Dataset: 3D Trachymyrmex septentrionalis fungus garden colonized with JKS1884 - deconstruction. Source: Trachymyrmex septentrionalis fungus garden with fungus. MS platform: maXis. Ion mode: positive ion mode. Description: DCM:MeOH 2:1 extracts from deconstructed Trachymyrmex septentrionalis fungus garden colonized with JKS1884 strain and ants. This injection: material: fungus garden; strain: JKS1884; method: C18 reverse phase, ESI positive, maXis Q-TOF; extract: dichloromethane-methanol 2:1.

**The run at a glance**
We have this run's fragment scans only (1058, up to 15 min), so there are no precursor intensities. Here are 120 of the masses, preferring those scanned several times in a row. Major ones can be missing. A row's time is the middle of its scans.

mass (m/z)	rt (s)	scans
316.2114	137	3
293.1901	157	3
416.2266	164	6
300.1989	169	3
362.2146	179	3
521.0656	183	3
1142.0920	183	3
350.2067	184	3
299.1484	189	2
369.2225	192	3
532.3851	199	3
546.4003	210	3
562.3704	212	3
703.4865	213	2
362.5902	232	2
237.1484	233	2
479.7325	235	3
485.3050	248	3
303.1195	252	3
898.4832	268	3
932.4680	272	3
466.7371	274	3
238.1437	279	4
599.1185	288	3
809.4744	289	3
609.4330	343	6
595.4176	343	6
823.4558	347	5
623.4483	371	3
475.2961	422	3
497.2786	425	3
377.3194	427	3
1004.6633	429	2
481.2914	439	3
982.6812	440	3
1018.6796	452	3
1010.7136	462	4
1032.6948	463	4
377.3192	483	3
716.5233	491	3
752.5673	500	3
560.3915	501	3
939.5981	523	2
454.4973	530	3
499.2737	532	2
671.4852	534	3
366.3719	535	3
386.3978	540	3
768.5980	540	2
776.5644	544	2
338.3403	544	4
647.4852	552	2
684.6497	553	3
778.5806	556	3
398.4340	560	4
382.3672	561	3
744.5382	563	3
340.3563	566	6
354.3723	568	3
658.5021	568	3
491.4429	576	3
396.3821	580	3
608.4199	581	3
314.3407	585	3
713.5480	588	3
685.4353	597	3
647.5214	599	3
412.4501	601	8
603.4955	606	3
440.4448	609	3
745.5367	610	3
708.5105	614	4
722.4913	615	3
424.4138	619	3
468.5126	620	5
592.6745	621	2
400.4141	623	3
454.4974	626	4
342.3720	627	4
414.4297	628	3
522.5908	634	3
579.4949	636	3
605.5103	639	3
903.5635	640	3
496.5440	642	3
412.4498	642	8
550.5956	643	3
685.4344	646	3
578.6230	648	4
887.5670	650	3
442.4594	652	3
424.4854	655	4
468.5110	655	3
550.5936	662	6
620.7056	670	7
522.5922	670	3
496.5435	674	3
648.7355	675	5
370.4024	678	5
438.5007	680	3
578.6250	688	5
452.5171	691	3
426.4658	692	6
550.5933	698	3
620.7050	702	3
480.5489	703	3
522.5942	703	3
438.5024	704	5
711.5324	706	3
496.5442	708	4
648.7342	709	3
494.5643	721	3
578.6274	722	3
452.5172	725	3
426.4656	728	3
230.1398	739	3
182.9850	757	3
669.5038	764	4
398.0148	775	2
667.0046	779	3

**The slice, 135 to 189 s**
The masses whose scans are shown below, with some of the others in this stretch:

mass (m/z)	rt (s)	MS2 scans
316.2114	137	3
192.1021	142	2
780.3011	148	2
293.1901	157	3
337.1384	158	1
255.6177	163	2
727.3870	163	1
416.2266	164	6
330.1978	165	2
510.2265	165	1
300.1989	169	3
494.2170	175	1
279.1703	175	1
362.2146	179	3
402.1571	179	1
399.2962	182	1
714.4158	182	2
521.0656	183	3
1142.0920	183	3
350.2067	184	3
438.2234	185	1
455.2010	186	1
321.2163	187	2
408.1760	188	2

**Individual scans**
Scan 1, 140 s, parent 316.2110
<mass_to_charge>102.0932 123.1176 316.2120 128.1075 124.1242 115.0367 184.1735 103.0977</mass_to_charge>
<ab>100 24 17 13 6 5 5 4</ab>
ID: Tentative composition C16H30NO5+. A better scan would help confirm this. Some main peaks are unassigned, so the spectrum may be mixed.

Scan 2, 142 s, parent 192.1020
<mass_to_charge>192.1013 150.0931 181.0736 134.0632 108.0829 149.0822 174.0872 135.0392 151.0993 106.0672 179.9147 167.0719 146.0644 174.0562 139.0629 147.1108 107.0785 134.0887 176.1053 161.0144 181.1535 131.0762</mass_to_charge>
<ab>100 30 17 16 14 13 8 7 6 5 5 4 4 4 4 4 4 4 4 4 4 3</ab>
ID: The ion is C11H14NO2+.

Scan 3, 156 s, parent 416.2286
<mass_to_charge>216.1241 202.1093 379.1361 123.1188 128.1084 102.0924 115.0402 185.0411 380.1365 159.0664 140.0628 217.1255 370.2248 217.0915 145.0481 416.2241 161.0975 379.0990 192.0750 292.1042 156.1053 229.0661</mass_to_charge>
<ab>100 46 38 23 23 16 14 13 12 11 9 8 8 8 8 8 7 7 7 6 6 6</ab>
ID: Tentative composition C21H30N5O4+.
Peaks: 370.2248 C20H28N5O2+ (CH2O2 lost); 292.1042 C12H14N5O4+ (C9H16 lost); 202.1093 C10H12N5+; 115.0402 C5H7O3+; 102.0924 C5H12NO+

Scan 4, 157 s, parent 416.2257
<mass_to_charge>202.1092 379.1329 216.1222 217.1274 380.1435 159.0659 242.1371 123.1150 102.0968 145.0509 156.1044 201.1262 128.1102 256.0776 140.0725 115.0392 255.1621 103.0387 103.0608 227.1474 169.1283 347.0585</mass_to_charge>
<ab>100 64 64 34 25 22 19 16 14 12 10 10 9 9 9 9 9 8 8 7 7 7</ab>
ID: The ion is C20H34NO8+. A better scan would help confirm this.

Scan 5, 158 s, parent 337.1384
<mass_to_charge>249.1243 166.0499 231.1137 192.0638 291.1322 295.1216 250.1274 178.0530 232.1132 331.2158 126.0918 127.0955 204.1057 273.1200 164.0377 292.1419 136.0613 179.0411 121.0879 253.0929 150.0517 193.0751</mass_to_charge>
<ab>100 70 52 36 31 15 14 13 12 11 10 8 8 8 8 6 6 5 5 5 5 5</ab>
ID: Likely formula C16H20N2O6 ([M+H]+, ion C16H21N2O6+). Likely class: Carboxylic acids and derivatives.
Peaks: 249.1243 C13H17N2O3+ (C3H4O3 lost); 231.1137 C13H15N2O2+ (C3H6O4 lost); 166.0499 C8H8NO3+ (C8H13NO3 lost); 136.0613 C4H10NO4+; 126.0918 C7H12NO+

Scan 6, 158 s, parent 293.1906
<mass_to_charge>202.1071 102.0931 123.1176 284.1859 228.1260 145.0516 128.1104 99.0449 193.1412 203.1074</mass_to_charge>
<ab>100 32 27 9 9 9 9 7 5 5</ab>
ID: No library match. No confident formula. Fragments with one fitting formula: 123.1176 C9H15+.

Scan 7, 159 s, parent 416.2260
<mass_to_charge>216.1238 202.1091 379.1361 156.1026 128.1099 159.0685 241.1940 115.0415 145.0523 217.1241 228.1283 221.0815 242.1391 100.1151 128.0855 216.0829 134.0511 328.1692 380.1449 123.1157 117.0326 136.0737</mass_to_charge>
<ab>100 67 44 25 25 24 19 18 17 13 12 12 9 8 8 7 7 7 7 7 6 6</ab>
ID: Likely formula C20H33NO8 ([M+H]+, ion C20H34NO8+). A better scan would help confirm this.
Peaks: 242.1391 C12H20NO4+ (C8H14O4 lost); 221.0815 C12H13O4+; 216.1238 C10H18NO4+; 159.0685 C10H9NO+•; 156.1026 C8H14NO2+; 145.0523 C9H7NO+•; 115.0415 C8H5N+•
Chance of each structure for C20H33NO8 [M+H]+: COC(=O)CCC(=O)OCCN1C(C)(C)CC(OC(=O)CCC(=O)O)CC1(C)C (in silico), p=0.14; none of these, p=0.86

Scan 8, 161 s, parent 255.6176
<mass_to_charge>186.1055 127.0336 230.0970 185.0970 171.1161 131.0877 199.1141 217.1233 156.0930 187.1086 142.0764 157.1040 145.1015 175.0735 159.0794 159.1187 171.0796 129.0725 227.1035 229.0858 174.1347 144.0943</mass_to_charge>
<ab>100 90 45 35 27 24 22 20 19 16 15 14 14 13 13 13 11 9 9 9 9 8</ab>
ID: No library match. No confident formula.

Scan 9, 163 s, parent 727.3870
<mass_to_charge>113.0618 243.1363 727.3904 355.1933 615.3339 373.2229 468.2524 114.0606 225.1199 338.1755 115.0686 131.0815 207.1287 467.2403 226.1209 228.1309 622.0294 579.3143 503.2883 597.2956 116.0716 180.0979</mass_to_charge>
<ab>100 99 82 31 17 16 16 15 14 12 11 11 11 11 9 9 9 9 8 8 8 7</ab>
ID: Likely formula C33H54N6O12 ([M+H]+, ion C33H55N6O12+).
Peaks: 727.3904 C33H55N6O12+ precursor; 615.3339 C27H47N6O10+ (C6H8O2 lost); 597.2956 C31H41N4O8+; 467.2403 C23H35N2O8+; 338.1755 C21H24NO3+; 243.1363 C12H15N6+; 228.1309 C5H18N5O5+; 225.1199 C6H17N4O5+; 180.0979 C5H14N3O4+; 131.0815 C5H11N2O2+; 116.0716 C5H10NO2+
Chance of each structure for C33H54N6O12 [M+H]+: CC1=CC(=O)N(O)CCCC(N)C(=O)OCCC(C)=CC(=O)N(O)CCCC(N)C(=O)OCCC(C)=CC(=O)N(O)CCCC(N)C(=O)OCC1, p=0.38; desferricoprogen B, CC(=CC(=O)N(O)CCCC(N)C(=O)OCCC(C)=CC(=O)N(O)CCCC1N=C(O)C(CCCN(O)C(=O)C=C(C)CCO)N=C1O)CCO, p=0.17; CC1=CC(=O)N(O)CCCC(N)C(=O)COCC(C)=CC(=O)N(O)CCCC(N)C(=O)OCCC(C)=CC(=O)N(O)CCCC(N)C(=O)OCC1, p=0.07; CC1=CCC(=O)N(O)CCC(N)C(=O)OCCC(C)=CC(=O)N(O)CCCC(N)C(=O)OCCC(C)=CC(=O)N(O)CCCC(N)C(=O)OCC1, p=0.05; none of these, p=0.33

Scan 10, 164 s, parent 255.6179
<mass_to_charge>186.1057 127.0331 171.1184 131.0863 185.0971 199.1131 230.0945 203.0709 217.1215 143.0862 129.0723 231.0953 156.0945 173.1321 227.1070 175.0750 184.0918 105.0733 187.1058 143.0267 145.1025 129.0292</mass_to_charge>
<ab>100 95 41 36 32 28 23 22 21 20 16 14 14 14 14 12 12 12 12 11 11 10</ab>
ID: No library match. No confident formula.

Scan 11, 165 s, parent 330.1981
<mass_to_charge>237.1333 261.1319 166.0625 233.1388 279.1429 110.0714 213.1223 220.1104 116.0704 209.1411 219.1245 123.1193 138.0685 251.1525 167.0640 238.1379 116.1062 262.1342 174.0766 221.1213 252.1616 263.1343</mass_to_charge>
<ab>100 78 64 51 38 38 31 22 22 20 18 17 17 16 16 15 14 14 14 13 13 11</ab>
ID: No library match. No confident formula. Fragments with one fitting formula: 116.0704 C5H10NO2+, 110.0714 C5H8N3+.

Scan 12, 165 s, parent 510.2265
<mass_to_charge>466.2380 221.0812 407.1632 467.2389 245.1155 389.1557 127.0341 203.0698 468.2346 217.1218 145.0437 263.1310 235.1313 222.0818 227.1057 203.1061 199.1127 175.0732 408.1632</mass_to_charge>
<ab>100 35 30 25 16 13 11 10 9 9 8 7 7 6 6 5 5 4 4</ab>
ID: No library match. Tentative formulas, best first: C24H36N3O7S+, score 0.10. Mass differences fit CO2 to 466.2380.

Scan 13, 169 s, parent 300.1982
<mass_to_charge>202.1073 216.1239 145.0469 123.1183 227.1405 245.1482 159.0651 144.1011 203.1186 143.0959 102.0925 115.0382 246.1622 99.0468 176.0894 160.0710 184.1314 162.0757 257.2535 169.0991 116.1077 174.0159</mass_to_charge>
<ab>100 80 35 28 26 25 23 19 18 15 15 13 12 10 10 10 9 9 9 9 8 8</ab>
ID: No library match. No confident formula. Fragments with one fitting formula: 116.1077 C6H14NO+.

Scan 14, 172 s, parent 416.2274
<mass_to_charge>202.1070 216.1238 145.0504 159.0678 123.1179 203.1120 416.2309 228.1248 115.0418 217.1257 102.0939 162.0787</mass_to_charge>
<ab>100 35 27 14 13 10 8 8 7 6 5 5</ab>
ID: Likely formula C20H33NO8 ([M+H]+, ion C20H34NO8+).
Peaks: 416.2309 C20H34NO8+ precursor; 228.1248 C11H18NO4+ (C9H16O4 lost); 216.1238 C10H18NO4+; 202.1070 C9H16NO4+; 159.0678 C10H9NO+•; 145.0504 C6H9O4+; 123.1179 C9H15+
Chance of each structure for C20H33NO8 [M+H]+: COC(=O)CCC(=O)OC1CC(C)(C)N(CCOC(=O)CCC(=O)O)C(C)(C)C1 (in silico), p=0.21; none of these, p=0.79

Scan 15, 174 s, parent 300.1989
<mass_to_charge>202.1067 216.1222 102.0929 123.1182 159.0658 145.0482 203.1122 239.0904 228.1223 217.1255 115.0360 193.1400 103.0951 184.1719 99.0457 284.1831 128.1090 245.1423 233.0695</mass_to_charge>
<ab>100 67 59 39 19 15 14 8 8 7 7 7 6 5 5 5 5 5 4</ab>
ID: Probably not a sample metabolite as such: magnesium adduct ion, MgC12H31NO4Na+.

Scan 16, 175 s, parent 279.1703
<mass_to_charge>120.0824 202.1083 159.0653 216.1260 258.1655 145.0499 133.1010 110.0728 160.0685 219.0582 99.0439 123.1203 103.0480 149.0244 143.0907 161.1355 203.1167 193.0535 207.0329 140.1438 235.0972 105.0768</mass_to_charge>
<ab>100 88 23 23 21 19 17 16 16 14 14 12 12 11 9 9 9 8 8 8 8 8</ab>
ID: Tentative composition C15H23N2O3+. Some main peaks are unassigned, so the spectrum may be mixed.

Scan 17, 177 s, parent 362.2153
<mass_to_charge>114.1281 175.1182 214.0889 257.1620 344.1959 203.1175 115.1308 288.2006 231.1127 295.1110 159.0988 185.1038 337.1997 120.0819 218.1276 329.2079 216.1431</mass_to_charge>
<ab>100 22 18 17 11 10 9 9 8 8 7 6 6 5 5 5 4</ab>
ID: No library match. No confident formula. Fragments with one fitting formula: 120.0819 C8H10N+, 114.1281 C7H16N+.

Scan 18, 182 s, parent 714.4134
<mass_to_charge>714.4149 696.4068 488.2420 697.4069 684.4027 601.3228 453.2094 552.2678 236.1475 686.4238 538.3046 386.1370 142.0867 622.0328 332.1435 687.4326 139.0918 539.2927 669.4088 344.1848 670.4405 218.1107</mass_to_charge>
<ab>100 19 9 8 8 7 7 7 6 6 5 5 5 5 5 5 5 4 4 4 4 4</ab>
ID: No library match. No confident formula. Mass differences fit H2O to 696.4068, CO to 686.4238, CH2O to 684.4027. Fragments with one fitting formula: 142.0867 C7H12NO2+.

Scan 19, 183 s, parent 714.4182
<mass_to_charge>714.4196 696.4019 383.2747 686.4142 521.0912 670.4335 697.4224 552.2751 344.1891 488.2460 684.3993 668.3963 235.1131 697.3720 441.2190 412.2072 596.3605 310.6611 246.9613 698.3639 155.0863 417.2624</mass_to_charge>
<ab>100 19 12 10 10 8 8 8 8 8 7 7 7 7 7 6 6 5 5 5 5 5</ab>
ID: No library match. No confident formula. Mass differences fit CO2 to 670.4335. Fragments with one fitting formula: 155.0863 C12H11+.

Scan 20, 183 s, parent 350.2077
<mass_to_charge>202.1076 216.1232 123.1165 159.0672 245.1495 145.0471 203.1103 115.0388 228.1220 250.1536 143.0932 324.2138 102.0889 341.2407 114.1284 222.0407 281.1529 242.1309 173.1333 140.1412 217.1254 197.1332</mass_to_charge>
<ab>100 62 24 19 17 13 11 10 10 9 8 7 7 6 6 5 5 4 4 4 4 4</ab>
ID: Tentative composition C18H28N3O4+. A better scan would help confirm this.
Peaks: 245.1495 C11H21N2O4+ (C7H7N lost); 216.1232 C10H18NO4+ (C8H10N2 lost); 202.1076 C9H16NO4+ (C9H12N2 lost); 197.1332 C15H17+ (C3H11N3O4 lost); 173.1333 C13H17+ (C5H11N3O4 lost); 159.0672 C10H9NO+•; 123.1165 C9H15+; 115.0388 C5H7O3+; 114.1284 C7H16N+

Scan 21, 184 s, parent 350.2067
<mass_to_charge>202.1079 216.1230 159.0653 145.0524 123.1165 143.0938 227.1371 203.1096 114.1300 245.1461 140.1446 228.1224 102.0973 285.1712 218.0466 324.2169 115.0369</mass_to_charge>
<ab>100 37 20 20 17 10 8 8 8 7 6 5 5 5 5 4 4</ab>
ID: Tentative composition C18H28N3O4+. A better scan would help confirm this.
Peaks: 228.1224 C11H18NO4+ (C7H10N2 lost); 216.1230 C10H18NO4+ (C8H10N2 lost); 202.1079 C9H16NO4+ (C9H12N2 lost); 159.0653 C7H11O4+ (C11H17N3 lost); 145.0524 C9H7NO+•; 123.1165 C9H15+

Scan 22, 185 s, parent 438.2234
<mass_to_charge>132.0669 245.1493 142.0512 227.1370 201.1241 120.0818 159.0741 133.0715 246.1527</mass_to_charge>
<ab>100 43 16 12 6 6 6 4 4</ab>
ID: Tentative composition C21H32N3O7+. A better scan would help confirm this.

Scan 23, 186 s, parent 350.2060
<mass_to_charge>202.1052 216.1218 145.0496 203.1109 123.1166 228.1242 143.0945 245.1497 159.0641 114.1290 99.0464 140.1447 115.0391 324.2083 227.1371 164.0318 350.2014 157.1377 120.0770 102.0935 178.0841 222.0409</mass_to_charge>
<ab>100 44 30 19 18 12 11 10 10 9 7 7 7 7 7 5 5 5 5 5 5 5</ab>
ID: Tentative composition C18H28N3O4+. A better scan would help confirm this.

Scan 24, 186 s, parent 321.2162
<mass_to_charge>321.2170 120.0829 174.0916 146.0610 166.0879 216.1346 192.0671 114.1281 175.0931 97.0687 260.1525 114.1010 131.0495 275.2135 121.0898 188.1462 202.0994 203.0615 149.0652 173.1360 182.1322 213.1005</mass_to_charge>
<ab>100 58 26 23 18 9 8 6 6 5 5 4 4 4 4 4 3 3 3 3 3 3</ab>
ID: Likely formula C18H28N2O3 ([M+H]+, ion C18H29N2O3+).

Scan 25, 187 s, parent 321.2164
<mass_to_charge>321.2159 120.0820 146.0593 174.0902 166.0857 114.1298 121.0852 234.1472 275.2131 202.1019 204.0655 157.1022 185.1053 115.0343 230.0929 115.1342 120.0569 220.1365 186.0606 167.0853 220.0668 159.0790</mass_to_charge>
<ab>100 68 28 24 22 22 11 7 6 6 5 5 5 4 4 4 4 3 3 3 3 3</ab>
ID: Tentative composition C18H29N2O3+. Likely class: Carboxylic acids and derivatives.
Peaks: 321.2159 C18H29N2O3+ precursor; 275.2131 C17H27N2O+ (CH2O2 lost); 167.0853 C13H11+; 166.0857 C9H12NO2+ (C9H17NO lost); 157.1022 C12H13+ (C6H16N2O3 lost); 146.0593 C9H8NO+ (C9H21NO2 lost); 120.0820 C8H10N+

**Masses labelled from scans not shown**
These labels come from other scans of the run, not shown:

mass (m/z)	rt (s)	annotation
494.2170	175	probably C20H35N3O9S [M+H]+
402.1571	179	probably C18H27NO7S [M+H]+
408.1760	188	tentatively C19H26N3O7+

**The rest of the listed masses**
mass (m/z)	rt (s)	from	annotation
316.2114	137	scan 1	tentatively C16H30NO5+ (the spectrum may be mixed)
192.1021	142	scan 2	probably C11H14NO2+
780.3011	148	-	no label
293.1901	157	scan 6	no label
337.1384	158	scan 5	probably C16H20N2O6 [M+H]+
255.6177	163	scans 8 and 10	no label
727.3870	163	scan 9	probably C33H54N6O12 [M+H]+
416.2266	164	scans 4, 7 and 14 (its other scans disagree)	probably C20H33NO8 [M+H]+
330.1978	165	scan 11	no label
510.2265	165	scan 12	no label
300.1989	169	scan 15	probably a magnesium adduct ion
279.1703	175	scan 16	tentatively C15H23N2O3+ (the spectrum may be mixed)
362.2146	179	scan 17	no label
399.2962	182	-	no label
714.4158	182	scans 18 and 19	no label
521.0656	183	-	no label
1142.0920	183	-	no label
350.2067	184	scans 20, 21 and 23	tentatively C18H28N3O4+
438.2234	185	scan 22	tentatively C21H32N3O7+
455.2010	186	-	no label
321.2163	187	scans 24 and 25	probably C18H28N2O3 [M+H]+